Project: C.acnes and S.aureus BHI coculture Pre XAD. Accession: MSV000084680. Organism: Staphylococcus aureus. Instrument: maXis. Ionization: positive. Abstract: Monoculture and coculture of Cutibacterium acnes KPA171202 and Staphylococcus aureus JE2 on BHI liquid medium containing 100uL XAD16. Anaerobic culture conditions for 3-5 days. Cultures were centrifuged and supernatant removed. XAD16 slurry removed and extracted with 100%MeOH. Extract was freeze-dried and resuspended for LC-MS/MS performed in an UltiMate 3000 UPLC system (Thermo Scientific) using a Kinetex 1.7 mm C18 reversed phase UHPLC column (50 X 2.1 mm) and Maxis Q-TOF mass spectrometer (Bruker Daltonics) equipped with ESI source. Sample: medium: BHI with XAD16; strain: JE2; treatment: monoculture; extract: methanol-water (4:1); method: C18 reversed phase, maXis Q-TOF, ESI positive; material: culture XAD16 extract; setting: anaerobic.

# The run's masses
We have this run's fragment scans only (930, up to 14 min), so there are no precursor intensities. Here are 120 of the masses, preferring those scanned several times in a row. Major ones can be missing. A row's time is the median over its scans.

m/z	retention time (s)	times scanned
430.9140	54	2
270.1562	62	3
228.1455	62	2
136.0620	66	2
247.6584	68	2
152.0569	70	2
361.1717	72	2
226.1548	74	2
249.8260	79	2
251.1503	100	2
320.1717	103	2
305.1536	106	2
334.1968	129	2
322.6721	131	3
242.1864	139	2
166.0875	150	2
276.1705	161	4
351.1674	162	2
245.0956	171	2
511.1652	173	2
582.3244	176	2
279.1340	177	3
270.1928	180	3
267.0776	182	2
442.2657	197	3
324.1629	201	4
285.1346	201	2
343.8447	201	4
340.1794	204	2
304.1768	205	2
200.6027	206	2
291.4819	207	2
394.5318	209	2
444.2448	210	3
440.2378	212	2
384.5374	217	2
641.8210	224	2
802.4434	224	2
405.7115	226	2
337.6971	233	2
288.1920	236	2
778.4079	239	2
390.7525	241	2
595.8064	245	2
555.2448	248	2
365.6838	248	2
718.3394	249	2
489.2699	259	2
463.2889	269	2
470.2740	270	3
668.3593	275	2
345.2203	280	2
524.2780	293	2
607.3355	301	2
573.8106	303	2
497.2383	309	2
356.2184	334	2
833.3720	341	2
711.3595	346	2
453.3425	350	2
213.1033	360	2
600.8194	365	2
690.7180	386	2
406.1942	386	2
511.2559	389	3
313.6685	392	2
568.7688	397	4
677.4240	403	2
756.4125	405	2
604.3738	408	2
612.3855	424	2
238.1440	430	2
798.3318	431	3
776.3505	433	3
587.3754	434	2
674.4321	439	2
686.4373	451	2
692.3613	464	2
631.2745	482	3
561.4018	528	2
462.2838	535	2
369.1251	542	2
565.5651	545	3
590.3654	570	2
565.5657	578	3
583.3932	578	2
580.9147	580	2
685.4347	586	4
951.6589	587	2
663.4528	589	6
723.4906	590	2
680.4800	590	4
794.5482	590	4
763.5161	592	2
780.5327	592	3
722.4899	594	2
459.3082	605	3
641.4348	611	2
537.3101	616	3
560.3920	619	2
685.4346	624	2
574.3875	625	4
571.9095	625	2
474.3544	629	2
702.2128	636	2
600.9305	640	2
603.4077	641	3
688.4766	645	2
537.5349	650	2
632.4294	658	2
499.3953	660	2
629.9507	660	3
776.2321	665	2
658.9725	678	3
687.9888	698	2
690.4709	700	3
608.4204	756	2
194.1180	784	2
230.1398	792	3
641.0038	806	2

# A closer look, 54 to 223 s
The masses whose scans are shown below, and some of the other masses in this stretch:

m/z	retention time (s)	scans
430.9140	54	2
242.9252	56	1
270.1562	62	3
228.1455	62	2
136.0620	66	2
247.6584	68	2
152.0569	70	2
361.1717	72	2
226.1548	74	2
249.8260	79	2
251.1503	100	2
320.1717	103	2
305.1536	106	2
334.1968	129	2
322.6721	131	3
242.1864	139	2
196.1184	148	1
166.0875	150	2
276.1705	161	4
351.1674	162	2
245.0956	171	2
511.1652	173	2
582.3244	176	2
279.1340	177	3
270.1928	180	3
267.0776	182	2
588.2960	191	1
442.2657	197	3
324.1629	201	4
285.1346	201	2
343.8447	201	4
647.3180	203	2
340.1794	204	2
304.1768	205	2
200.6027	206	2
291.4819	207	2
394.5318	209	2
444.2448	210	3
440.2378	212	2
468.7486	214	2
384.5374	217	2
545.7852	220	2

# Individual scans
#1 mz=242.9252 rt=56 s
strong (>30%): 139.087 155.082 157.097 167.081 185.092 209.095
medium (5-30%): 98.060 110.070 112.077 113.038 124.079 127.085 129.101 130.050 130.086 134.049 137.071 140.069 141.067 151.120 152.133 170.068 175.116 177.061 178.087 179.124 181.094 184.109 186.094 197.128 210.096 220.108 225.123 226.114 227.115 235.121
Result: Formula: undetermined. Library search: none.

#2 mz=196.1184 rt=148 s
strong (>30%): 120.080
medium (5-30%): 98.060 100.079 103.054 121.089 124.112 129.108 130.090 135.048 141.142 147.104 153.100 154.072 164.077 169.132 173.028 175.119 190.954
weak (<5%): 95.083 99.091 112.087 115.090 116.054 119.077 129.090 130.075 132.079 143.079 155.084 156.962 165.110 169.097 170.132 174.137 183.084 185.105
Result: Precursor loses C3H6 to 154.072. Low-mass fragments fit 124.112 C8H14N+. Formula: undetermined. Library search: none.

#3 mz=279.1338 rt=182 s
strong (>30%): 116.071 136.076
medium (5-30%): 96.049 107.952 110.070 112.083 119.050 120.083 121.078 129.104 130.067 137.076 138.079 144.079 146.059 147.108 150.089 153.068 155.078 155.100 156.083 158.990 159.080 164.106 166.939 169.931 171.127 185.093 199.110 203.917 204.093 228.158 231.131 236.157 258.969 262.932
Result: C14H19N2O4+; most likely C14H18N2O4 as [M+H]+. No structure assigned. Class: Carboxylic acids and derivatives.
Fragment ions: 116.071: C5H10NO2+; 119.050: C8H7O+; 136.076: C8H10NO+; 146.059: C9H8NO+; 159.080: C11H11O+; 164.106: C10H14NO+
Candidates for C14H18N2O4 [M+H]+, with the chance of each: tyrosyl-proline, NC(Cc1ccc(O)cc1)C(=O)N1CCCC1C(=O)O, p=14%; C=CCC(NC(=O)C(N)Cc1ccc(O)cc1)C(=O)O, p=3%; not listed, p=83%

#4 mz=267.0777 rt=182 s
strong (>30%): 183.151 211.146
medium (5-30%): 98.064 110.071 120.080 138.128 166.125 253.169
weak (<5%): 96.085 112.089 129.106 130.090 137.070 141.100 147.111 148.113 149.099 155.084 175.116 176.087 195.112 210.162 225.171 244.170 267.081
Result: The ion is C10H16N2NaO3S+. Another ion of the same compound would help confirm this. Some main peaks are unassigned, so the spectrum may be mixed.

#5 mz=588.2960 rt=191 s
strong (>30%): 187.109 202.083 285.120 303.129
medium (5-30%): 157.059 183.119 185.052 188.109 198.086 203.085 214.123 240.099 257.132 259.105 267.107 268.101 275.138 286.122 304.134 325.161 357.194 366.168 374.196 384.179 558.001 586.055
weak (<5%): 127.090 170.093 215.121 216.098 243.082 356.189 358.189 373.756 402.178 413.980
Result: C24H42N7O10+; most likely C24H41N7O10 as [M+H]+. No structure assigned. Class: Carboxylic acids and derivatives.
Fragment ions: 170.093: C7H12N3O2+; 198.086: C6H10N6O2+•; 214.123: C14H16NO+; 240.099: C11H10N7+; 243.082: C6H15N2O8+; 275.138: C15H19N2O3+; 356.189: C10H26N7O7+

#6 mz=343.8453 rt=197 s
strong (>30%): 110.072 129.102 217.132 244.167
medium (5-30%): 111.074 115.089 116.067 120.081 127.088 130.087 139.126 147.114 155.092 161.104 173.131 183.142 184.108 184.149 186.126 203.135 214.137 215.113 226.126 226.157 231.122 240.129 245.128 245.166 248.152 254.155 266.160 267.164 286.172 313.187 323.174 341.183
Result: Low-mass fragments fit 129.102 C6H13N2O+, 120.081 C8H10N+. Possible markers: 120.081 (phenylalanine immonium). Formula: undetermined. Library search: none.

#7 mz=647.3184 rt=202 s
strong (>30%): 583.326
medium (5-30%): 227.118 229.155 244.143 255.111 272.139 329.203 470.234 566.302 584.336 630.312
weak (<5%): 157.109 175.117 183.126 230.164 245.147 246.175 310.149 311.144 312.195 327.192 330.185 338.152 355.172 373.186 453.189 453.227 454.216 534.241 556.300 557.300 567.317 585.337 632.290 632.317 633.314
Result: Ion formula probably C26H47N8O9S+. This scan alone may not settle the call.

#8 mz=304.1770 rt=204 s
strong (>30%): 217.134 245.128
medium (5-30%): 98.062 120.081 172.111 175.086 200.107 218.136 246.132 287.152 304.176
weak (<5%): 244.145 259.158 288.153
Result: Likely N=C(N)NCCCC1NC(=O)C(Cc2ccccc2)NC1=O or a close isomer (C15H21N5O2, [M+H]+). Class: Carboxylic acids and derivatives.
Fragment ions: 120.081: C8H10N+; 172.111: C12H14N+; 175.086: C10H11N2O+; 200.107: C13H14NO+; 217.134: C13H17N2O+; 244.145: C14H18N3O+; 245.128: C14H17N2O2+; 304.176: C15H22N5O2+ precursor

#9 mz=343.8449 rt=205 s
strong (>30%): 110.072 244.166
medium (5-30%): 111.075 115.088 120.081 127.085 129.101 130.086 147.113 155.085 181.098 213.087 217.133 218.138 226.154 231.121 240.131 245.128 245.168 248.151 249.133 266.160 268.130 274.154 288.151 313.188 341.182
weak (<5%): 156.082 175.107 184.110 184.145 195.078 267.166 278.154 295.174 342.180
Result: Low-mass fragments fit 130.086 C6H12NO2+, 120.081 C8H10N+. Possible markers: 120.081 (phenylalanine immonium). Formula: undetermined. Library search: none.

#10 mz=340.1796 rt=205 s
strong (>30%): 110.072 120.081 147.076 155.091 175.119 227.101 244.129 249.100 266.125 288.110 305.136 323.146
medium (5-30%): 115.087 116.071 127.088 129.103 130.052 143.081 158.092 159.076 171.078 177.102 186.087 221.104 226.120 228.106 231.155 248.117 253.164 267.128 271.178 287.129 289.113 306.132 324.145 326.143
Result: Low-mass fragments fit 158.092 C6H12N3O2+, 143.081 C6H11N2O2+, 129.103 C6H13N2O+, 120.081 C8H10N+, 116.071 C5H10NO2+, 115.087 C5H11N2O+. Possible markers: 120.081 (phenylalanine immonium). Formula: undetermined. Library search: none.

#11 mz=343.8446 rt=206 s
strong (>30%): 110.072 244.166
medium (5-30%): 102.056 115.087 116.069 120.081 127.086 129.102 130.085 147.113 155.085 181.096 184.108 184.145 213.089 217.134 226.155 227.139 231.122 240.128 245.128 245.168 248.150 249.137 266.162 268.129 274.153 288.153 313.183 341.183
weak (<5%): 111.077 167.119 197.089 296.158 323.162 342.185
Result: Low-mass fragments fit 120.081 C8H10N+, 115.087 C5H11N2O+. Possible markers: 120.081 (phenylalanine immonium). Formula: undetermined. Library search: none.

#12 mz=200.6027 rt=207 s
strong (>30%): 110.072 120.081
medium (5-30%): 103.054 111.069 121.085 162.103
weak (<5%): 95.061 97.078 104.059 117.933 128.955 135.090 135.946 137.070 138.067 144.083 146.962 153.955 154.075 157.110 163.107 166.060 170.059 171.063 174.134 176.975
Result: Formula: undetermined. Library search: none.

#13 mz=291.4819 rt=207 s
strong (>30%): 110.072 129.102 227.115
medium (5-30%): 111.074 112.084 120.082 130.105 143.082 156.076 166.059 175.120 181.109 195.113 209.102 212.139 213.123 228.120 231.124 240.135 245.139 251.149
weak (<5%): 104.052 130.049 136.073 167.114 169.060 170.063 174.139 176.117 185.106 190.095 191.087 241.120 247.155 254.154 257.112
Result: Formula: undetermined. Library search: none.

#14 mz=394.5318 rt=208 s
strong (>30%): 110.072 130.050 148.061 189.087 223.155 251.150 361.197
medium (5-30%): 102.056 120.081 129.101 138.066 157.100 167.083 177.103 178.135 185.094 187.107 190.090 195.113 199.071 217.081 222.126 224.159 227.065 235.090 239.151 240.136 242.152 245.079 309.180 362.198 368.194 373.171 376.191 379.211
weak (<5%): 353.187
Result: Low-mass fragments fit 130.050 C5H8NO3+, 120.081 C8H10N+, 102.056 C4H8NO2+. Formula: undetermined. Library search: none.

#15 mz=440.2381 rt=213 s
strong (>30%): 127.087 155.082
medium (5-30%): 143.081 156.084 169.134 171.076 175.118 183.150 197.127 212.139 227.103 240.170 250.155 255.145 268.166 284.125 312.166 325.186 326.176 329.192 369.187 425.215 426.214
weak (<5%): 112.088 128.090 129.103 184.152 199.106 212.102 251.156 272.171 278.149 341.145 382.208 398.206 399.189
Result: Low-mass fragments fit 171.076 C7H11N2O3+, 169.134 C9H17N2O+, 155.082 C7H11N2O2+, 143.081 C6H11N2O2+, 127.087 C6H11N2O+. Ranked ion formulas (unconfirmed): C21H34N3O7+ 0.20. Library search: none.

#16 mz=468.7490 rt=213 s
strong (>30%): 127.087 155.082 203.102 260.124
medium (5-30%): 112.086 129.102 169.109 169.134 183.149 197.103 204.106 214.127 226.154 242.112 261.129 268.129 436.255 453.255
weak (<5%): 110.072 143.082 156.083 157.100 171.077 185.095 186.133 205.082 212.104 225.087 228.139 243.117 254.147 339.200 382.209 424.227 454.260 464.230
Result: Low-mass fragments fit 169.134 C9H17N2O+, 129.102 C6H13N2O+, 127.087 C6H11N2O+. Formula: undetermined. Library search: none.

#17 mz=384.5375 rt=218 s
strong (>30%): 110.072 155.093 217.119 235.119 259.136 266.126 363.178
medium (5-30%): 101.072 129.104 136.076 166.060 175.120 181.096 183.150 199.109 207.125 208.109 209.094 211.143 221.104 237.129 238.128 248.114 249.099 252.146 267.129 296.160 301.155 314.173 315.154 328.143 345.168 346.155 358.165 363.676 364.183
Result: Low-mass fragments fit 136.076 C8H10NO+. Formula: undetermined. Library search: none.

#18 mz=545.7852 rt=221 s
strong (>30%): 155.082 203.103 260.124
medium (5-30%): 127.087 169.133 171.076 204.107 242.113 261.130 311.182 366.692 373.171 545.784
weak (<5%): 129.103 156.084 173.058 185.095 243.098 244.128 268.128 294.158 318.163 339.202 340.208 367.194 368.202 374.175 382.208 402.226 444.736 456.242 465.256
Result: Low-mass fragments fit 171.076 C7H11N2O3+, 127.087 C6H11N2O+. Formula: undetermined. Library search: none.

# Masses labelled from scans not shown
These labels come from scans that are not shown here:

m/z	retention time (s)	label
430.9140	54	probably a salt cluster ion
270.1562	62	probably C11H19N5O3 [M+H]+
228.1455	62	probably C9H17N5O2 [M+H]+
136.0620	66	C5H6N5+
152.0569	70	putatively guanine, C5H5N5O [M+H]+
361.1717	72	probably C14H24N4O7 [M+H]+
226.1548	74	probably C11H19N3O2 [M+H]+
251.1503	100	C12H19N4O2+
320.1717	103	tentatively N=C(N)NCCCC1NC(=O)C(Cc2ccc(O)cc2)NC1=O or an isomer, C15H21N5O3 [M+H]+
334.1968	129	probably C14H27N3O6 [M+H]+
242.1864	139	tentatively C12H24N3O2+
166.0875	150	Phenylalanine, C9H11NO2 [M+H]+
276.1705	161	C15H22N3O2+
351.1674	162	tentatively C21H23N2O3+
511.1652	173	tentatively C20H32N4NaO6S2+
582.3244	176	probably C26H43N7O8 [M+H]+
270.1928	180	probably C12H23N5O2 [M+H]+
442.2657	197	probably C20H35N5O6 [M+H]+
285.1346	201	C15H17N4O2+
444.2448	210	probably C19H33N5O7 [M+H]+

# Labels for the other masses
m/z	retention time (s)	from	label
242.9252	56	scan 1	unknown
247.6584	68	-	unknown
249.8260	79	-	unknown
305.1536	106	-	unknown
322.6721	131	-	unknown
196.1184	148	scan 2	unknown
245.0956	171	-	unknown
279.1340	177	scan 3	probably C14H18N2O4 [M+H]+
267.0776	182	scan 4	probably C10H16N2NaO3S+ (the spectrum may be mixed)
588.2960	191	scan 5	probably C24H41N7O10 [M+H]+
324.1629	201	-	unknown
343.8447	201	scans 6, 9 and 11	unknown
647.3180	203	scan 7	tentatively C26H47N8O9S+
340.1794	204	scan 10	unknown
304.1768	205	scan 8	likely N=C(N)NCCCC1NC(=O)C(Cc2ccccc2)NC1=O or an isomer, C15H21N5O2 [M+H]+
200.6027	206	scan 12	unknown
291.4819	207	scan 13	unknown
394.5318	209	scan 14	unknown
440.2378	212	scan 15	unknown
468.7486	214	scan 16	unknown
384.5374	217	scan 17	unknown
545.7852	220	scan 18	unknown